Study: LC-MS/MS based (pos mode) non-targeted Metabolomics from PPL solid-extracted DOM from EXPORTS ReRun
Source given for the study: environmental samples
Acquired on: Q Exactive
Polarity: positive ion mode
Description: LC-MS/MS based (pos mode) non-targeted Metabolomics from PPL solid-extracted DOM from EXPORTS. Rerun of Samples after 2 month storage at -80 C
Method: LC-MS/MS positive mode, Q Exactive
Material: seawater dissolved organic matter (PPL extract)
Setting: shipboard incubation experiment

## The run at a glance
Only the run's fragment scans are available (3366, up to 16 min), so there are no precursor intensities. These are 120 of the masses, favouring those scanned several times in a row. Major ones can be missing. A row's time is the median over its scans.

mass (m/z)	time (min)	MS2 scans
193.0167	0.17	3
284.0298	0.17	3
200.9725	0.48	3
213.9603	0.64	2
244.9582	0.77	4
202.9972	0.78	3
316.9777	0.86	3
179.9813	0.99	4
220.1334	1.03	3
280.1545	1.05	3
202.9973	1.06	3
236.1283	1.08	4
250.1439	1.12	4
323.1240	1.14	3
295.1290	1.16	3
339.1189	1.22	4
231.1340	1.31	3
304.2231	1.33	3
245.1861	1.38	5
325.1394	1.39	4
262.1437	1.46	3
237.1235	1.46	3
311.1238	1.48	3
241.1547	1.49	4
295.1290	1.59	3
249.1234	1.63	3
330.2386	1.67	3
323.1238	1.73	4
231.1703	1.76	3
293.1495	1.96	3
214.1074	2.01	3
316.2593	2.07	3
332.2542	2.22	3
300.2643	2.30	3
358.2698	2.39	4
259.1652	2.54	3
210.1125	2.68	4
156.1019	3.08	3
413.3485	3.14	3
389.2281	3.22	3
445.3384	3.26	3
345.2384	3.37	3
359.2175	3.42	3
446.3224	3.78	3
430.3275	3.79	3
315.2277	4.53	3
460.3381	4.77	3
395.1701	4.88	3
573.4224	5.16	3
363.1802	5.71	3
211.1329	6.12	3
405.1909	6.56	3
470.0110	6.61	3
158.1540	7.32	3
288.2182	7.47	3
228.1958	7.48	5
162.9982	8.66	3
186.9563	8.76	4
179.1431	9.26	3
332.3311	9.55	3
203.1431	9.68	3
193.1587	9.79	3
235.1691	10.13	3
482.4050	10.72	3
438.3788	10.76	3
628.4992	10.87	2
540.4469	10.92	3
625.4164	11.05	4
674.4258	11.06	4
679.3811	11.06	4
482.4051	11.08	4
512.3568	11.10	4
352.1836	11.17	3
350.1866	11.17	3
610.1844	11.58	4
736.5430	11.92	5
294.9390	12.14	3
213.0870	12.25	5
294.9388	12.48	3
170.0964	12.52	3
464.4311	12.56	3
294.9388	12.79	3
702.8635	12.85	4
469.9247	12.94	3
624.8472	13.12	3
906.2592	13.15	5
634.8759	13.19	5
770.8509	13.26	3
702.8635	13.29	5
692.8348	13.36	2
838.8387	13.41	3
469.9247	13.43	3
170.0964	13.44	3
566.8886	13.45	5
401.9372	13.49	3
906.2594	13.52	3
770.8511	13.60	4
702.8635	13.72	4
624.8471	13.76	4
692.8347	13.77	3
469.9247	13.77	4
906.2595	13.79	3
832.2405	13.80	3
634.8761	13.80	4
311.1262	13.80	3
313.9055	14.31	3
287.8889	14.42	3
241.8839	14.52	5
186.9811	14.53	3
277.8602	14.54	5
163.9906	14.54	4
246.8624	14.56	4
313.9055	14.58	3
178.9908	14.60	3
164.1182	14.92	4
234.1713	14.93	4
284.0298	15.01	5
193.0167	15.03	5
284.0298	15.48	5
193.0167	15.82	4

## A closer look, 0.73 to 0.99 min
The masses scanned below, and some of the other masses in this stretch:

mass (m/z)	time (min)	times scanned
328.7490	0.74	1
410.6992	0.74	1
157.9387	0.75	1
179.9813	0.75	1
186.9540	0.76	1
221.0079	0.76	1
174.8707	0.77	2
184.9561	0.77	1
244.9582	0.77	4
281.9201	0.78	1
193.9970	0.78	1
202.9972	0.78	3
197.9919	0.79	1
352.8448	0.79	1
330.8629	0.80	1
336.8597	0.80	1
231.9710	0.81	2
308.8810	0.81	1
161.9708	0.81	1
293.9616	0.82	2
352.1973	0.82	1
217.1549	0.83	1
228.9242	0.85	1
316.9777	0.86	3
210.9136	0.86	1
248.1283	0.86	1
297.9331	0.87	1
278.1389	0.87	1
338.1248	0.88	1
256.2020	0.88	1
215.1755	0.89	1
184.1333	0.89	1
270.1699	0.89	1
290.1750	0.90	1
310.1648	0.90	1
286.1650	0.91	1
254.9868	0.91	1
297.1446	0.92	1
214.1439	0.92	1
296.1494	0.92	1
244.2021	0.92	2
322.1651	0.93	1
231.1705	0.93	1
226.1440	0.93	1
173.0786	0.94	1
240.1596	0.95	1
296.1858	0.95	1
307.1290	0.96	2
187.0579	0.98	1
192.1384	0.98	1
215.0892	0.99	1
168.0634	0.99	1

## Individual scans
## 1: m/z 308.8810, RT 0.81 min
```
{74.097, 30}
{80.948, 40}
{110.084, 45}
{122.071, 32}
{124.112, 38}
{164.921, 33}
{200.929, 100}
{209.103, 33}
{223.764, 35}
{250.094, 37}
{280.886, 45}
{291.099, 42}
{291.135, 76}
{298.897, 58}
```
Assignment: Likely inorganic or metal-containing ion. This scan alone may not settle the call.

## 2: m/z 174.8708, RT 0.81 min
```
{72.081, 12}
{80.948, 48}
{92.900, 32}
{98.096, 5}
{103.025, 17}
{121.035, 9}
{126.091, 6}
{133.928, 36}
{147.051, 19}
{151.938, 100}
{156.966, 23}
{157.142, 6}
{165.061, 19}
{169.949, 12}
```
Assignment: Likely inorganic or metal-containing ion.

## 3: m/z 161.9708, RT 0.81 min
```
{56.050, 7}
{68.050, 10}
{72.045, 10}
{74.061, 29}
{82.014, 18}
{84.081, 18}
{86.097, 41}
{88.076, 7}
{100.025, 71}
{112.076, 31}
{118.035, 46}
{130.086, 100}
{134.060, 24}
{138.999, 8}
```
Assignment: Losses from the precursor: SO3 to 82.014.

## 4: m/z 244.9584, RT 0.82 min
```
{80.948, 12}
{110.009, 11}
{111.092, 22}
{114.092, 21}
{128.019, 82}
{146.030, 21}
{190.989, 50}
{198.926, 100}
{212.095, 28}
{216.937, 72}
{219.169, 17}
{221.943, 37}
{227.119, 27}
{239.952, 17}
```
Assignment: Likely inorganic or metal-containing ion. This scan alone may not settle the call.

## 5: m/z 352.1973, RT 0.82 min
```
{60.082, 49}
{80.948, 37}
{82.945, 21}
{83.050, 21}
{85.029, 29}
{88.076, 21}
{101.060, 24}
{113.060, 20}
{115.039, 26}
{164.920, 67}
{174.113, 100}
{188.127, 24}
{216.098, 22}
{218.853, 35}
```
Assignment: Best ion formula, uncertain: C15H30NO8+. This scan alone may not settle the call.
Peak formulas, by exact mass: 60.082: C3H10N+; 83.050: C5H7O+; 85.029: C4H5O2+; 88.076: C4H10NO+; 101.060: C5H9O2+; 113.060: C6H9O2+; 115.039: C5H7O3+; 174.113: C8H16NO3+

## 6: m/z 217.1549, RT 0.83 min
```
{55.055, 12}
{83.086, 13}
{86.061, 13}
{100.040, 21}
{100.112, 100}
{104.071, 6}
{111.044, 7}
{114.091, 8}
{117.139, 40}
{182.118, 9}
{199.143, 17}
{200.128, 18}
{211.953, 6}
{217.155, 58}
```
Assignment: Likely formula C10H20N2O3 ([M+H]+, ion C10H21N2O3+). Class: Fatty Acyls.
Possible structures for C10H20N2O3 [M+H]+ (probability): 4-(6-aminohexylamino)-4-oxobutanoic acid, NCCCCCCNC(=O)CCC(=O)O (in silico): 0.17; none of these: 0.83
Peak formulas, by exact mass: 55.055: C4H7+; 83.086: C6H11+; 86.061: C4H8NO+; 100.040: C4H6NO2+; 100.112: C6H14N+; 104.071: C4H10NO2+; 111.044: C6H7O2+; 114.091: C6H12NO+; 117.139: C6H17N2+; 182.118: C10H16NO2+ loss of H2O + NH3; 200.128: C10H18NO3+ loss of NH3; 217.155: C10H21N2O3+ precursor

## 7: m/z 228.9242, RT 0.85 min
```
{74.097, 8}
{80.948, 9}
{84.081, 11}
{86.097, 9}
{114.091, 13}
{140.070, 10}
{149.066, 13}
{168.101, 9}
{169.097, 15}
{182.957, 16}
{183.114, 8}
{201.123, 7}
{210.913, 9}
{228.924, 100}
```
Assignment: Likely inorganic or metal-containing ion. This scan alone may not settle the call.

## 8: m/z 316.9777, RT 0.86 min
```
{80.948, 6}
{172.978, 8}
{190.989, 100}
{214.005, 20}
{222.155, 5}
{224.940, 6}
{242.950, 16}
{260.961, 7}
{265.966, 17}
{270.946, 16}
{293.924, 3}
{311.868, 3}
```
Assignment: Likely inorganic or metal-containing ion.

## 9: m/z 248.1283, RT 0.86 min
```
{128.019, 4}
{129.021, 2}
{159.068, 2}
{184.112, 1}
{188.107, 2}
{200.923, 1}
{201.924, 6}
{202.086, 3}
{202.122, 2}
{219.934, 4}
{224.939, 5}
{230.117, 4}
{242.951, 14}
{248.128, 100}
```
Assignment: Best ion formula, uncertain: C14H18NO3+. Another ion of the same compound would help confirm this.

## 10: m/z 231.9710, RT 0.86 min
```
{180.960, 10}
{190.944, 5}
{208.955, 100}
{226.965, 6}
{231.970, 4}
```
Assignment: Likely inorganic or metal-containing ion.

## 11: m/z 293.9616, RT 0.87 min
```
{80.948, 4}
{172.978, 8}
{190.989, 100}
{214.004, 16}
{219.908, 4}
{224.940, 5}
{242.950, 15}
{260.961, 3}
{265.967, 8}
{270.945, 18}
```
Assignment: Likely inorganic or metal-containing ion.

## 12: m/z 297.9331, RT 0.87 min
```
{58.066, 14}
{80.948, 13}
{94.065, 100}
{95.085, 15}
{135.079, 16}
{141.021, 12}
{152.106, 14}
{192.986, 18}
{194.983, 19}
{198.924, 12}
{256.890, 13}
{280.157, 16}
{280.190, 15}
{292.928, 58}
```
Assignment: Likely inorganic or metal-containing ion. This scan alone may not settle the call.

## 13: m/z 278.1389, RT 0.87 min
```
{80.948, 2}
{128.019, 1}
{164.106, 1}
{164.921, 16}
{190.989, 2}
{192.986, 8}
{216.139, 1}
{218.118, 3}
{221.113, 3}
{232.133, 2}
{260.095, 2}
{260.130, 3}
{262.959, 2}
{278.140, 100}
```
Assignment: Best ion formula, uncertain: C15H20NO4+.

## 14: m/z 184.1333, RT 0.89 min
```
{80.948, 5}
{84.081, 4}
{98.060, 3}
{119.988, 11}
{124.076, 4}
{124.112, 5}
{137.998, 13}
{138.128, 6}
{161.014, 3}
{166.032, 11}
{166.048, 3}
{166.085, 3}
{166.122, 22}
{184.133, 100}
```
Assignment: The ion is C10H18NO2+.

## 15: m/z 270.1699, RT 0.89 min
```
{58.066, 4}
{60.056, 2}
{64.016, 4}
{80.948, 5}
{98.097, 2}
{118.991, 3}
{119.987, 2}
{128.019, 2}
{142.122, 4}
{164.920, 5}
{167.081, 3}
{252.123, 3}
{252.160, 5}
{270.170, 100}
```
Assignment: Best ion formula, uncertain: C14H24NO4+.

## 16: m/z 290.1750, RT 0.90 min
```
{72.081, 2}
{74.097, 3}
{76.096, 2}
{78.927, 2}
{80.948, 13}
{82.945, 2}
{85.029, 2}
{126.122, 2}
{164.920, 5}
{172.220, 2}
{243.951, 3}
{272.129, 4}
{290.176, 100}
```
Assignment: Small ions: 85.029 C4H5O2+, 74.097 C4H12N+, 72.081 C4H10N+.

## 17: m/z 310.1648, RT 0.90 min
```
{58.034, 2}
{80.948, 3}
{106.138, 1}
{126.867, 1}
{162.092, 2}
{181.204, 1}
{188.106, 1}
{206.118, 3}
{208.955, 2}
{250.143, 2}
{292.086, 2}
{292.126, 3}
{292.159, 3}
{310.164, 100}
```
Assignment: Best ion formula, uncertain: C16H24NO5+. This scan alone may not settle the call.

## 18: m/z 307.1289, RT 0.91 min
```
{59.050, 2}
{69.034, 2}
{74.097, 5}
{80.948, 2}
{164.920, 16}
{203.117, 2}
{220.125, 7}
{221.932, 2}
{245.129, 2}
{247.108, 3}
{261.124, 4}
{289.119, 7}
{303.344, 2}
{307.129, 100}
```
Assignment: Best ion formula, uncertain: C15H19N2O5+.

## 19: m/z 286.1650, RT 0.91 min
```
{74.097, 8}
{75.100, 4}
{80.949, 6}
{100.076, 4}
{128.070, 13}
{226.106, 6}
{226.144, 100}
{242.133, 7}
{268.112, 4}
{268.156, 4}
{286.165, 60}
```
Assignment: Best ion formula, uncertain: C14H24NO5+.
Peak formulas, by exact mass: 74.097: C4H12N+; 128.070: C6H10NO2+; 226.144: C12H20NO3+ loss of C2H4O2; 286.165: C14H24NO5+ precursor

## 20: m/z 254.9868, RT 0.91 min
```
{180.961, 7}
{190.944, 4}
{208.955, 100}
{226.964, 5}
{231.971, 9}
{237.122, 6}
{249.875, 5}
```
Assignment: Likely inorganic or metal-containing ion.

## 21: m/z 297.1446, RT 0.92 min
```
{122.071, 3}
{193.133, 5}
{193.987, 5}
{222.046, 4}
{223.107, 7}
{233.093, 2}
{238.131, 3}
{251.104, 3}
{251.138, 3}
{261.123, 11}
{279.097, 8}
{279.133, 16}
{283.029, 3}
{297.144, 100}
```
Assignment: Likely formula C14H20N2O5 ([M+H]+, ion C14H21N2O5+).

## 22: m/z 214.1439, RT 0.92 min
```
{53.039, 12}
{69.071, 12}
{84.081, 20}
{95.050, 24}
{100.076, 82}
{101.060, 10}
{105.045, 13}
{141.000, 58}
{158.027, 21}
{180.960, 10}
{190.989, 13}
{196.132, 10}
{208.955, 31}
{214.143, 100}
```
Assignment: Small ions: 101.060 C5H9O2+, 100.076 C5H10NO+, 95.050 C6H7O+, 84.081 C5H10N+.

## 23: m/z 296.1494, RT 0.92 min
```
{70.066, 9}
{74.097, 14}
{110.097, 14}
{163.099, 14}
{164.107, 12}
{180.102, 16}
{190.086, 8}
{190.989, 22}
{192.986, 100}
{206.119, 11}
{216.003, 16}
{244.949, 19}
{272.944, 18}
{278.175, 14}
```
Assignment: Losses from the precursor: C5H8O4 to 164.107. Small ions: 163.099 C8H11N4+, 110.097 C7H12N+, 74.097 C4H12N+, 70.066 C4H8N+.

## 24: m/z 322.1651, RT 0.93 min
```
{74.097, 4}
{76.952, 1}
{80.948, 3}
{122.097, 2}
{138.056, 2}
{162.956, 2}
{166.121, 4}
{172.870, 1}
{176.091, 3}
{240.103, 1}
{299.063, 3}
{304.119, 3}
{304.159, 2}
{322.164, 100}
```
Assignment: Best ion formula, uncertain: C17H24NO5+. This scan alone may not settle the call.

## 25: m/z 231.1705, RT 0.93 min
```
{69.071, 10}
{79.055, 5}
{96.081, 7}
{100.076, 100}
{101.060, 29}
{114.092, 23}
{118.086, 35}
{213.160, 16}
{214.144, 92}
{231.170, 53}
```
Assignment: Tentatively 5-(6-aminohexanoylamino)pentanoic acid, NCCCCCC(=O)NCCCCC(=O)O or a related isomer (C11H22N2O3, [M+H]+).
Possible structures for C11H22N2O3 [M+H]+ (probability): 5-(6-aminohexanoylamino)pentanoic acid, NCCCCCC(=O)NCCCCC(=O)O: 0.38; none of these: 0.62
Peak formulas, by exact mass: 69.071: C5H9+; 79.055: C6H7+; 96.081: C6H10N+; 100.076: C5H10NO+; 101.060: C5H9O2+; 114.092: C6H12NO+; 118.086: C5H12NO2+; 213.160: C11H21N2O2+ loss of H2O; 214.144: C11H20NO3+ loss of NH3; 231.170: C11H23N2O3+ precursor

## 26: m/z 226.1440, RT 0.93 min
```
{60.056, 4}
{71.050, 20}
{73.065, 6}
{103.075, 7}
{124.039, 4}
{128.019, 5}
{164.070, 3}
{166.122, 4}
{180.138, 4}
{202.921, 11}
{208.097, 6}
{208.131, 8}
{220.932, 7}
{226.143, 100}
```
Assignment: Likely formula C12H19NO3 ([M+H]+, ion C12H20NO3+).
Peak formulas, by exact mass: 71.050: C4H7O+; 73.065: C4H9O+; 103.075: C5H11O2+; 124.039: C6H6NO2+; 164.070: C9H10NO2+; 166.122: C10H16NO+ loss of C2H4O2; 180.138: C11H18NO+ loss of CH2O2; 226.143: C12H20NO3+ precursor

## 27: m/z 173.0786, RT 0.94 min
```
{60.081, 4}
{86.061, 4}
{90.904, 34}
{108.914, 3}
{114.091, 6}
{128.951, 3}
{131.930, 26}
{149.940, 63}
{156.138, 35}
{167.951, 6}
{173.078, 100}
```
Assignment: Best ion formula, uncertain: C6H14NaO4+. Some main peaks are unassigned, so the spectrum may be mixed.

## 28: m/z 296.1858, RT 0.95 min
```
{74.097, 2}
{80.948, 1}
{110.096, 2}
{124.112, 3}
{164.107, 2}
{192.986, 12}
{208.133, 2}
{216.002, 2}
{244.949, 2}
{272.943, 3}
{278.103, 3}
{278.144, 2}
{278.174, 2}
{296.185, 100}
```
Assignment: Best ion formula, uncertain: C16H26NO4+. This scan alone may not settle the call.

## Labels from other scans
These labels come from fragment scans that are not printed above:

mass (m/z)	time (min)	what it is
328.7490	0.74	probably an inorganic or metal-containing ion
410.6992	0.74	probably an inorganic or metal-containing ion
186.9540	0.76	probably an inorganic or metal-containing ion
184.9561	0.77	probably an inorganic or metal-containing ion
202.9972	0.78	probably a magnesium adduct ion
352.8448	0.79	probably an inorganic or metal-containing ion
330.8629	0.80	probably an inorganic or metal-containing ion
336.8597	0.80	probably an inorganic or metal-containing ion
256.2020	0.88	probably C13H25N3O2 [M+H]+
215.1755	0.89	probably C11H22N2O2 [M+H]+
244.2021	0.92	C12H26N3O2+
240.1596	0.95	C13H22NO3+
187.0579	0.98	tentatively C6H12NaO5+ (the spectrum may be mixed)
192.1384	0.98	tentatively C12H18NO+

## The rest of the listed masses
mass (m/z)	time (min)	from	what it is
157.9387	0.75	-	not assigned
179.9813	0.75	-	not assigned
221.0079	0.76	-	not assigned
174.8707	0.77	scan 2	probably an inorganic or metal-containing ion
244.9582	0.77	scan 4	probably an inorganic or metal-containing ion
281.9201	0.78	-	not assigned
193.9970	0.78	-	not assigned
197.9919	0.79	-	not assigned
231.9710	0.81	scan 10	probably an inorganic or metal-containing ion
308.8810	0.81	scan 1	probably an inorganic or metal-containing ion
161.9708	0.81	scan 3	not assigned
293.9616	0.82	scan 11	probably an inorganic or metal-containing ion
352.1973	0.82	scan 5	tentatively C15H30NO8+
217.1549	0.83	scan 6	probably C10H20N2O3 [M+H]+
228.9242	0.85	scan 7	probably an inorganic or metal-containing ion
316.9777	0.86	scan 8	probably an inorganic or metal-containing ion
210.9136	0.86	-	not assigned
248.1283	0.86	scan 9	tentatively C14H18NO3+
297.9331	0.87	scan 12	probably an inorganic or metal-containing ion
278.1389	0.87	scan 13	tentatively C15H20NO4+
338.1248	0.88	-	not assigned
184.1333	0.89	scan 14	probably C10H18NO2+
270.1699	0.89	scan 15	tentatively C14H24NO4+
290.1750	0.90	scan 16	not assigned
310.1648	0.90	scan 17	tentatively C16H24NO5+
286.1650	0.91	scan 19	tentatively C14H24NO5+
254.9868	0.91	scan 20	probably an inorganic or metal-containing ion
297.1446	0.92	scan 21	probably C14H20N2O5 [M+H]+
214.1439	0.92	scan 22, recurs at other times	not assigned (perhaps background, or a peak's tail)
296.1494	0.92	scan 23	not assigned
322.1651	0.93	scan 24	tentatively C17H24NO5+
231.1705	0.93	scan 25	tentatively 5-(6-aminohexanoylamino)pentanoic acid or an isomer, C11H22N2O3 [M+H]+, usually a lab contaminant
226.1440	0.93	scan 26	probably C12H19NO3 [M+H]+
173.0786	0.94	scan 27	tentatively C6H14NaO4+ (the spectrum may be mixed)
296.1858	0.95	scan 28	tentatively C16H26NO4+
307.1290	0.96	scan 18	tentatively C15H19N2O5+
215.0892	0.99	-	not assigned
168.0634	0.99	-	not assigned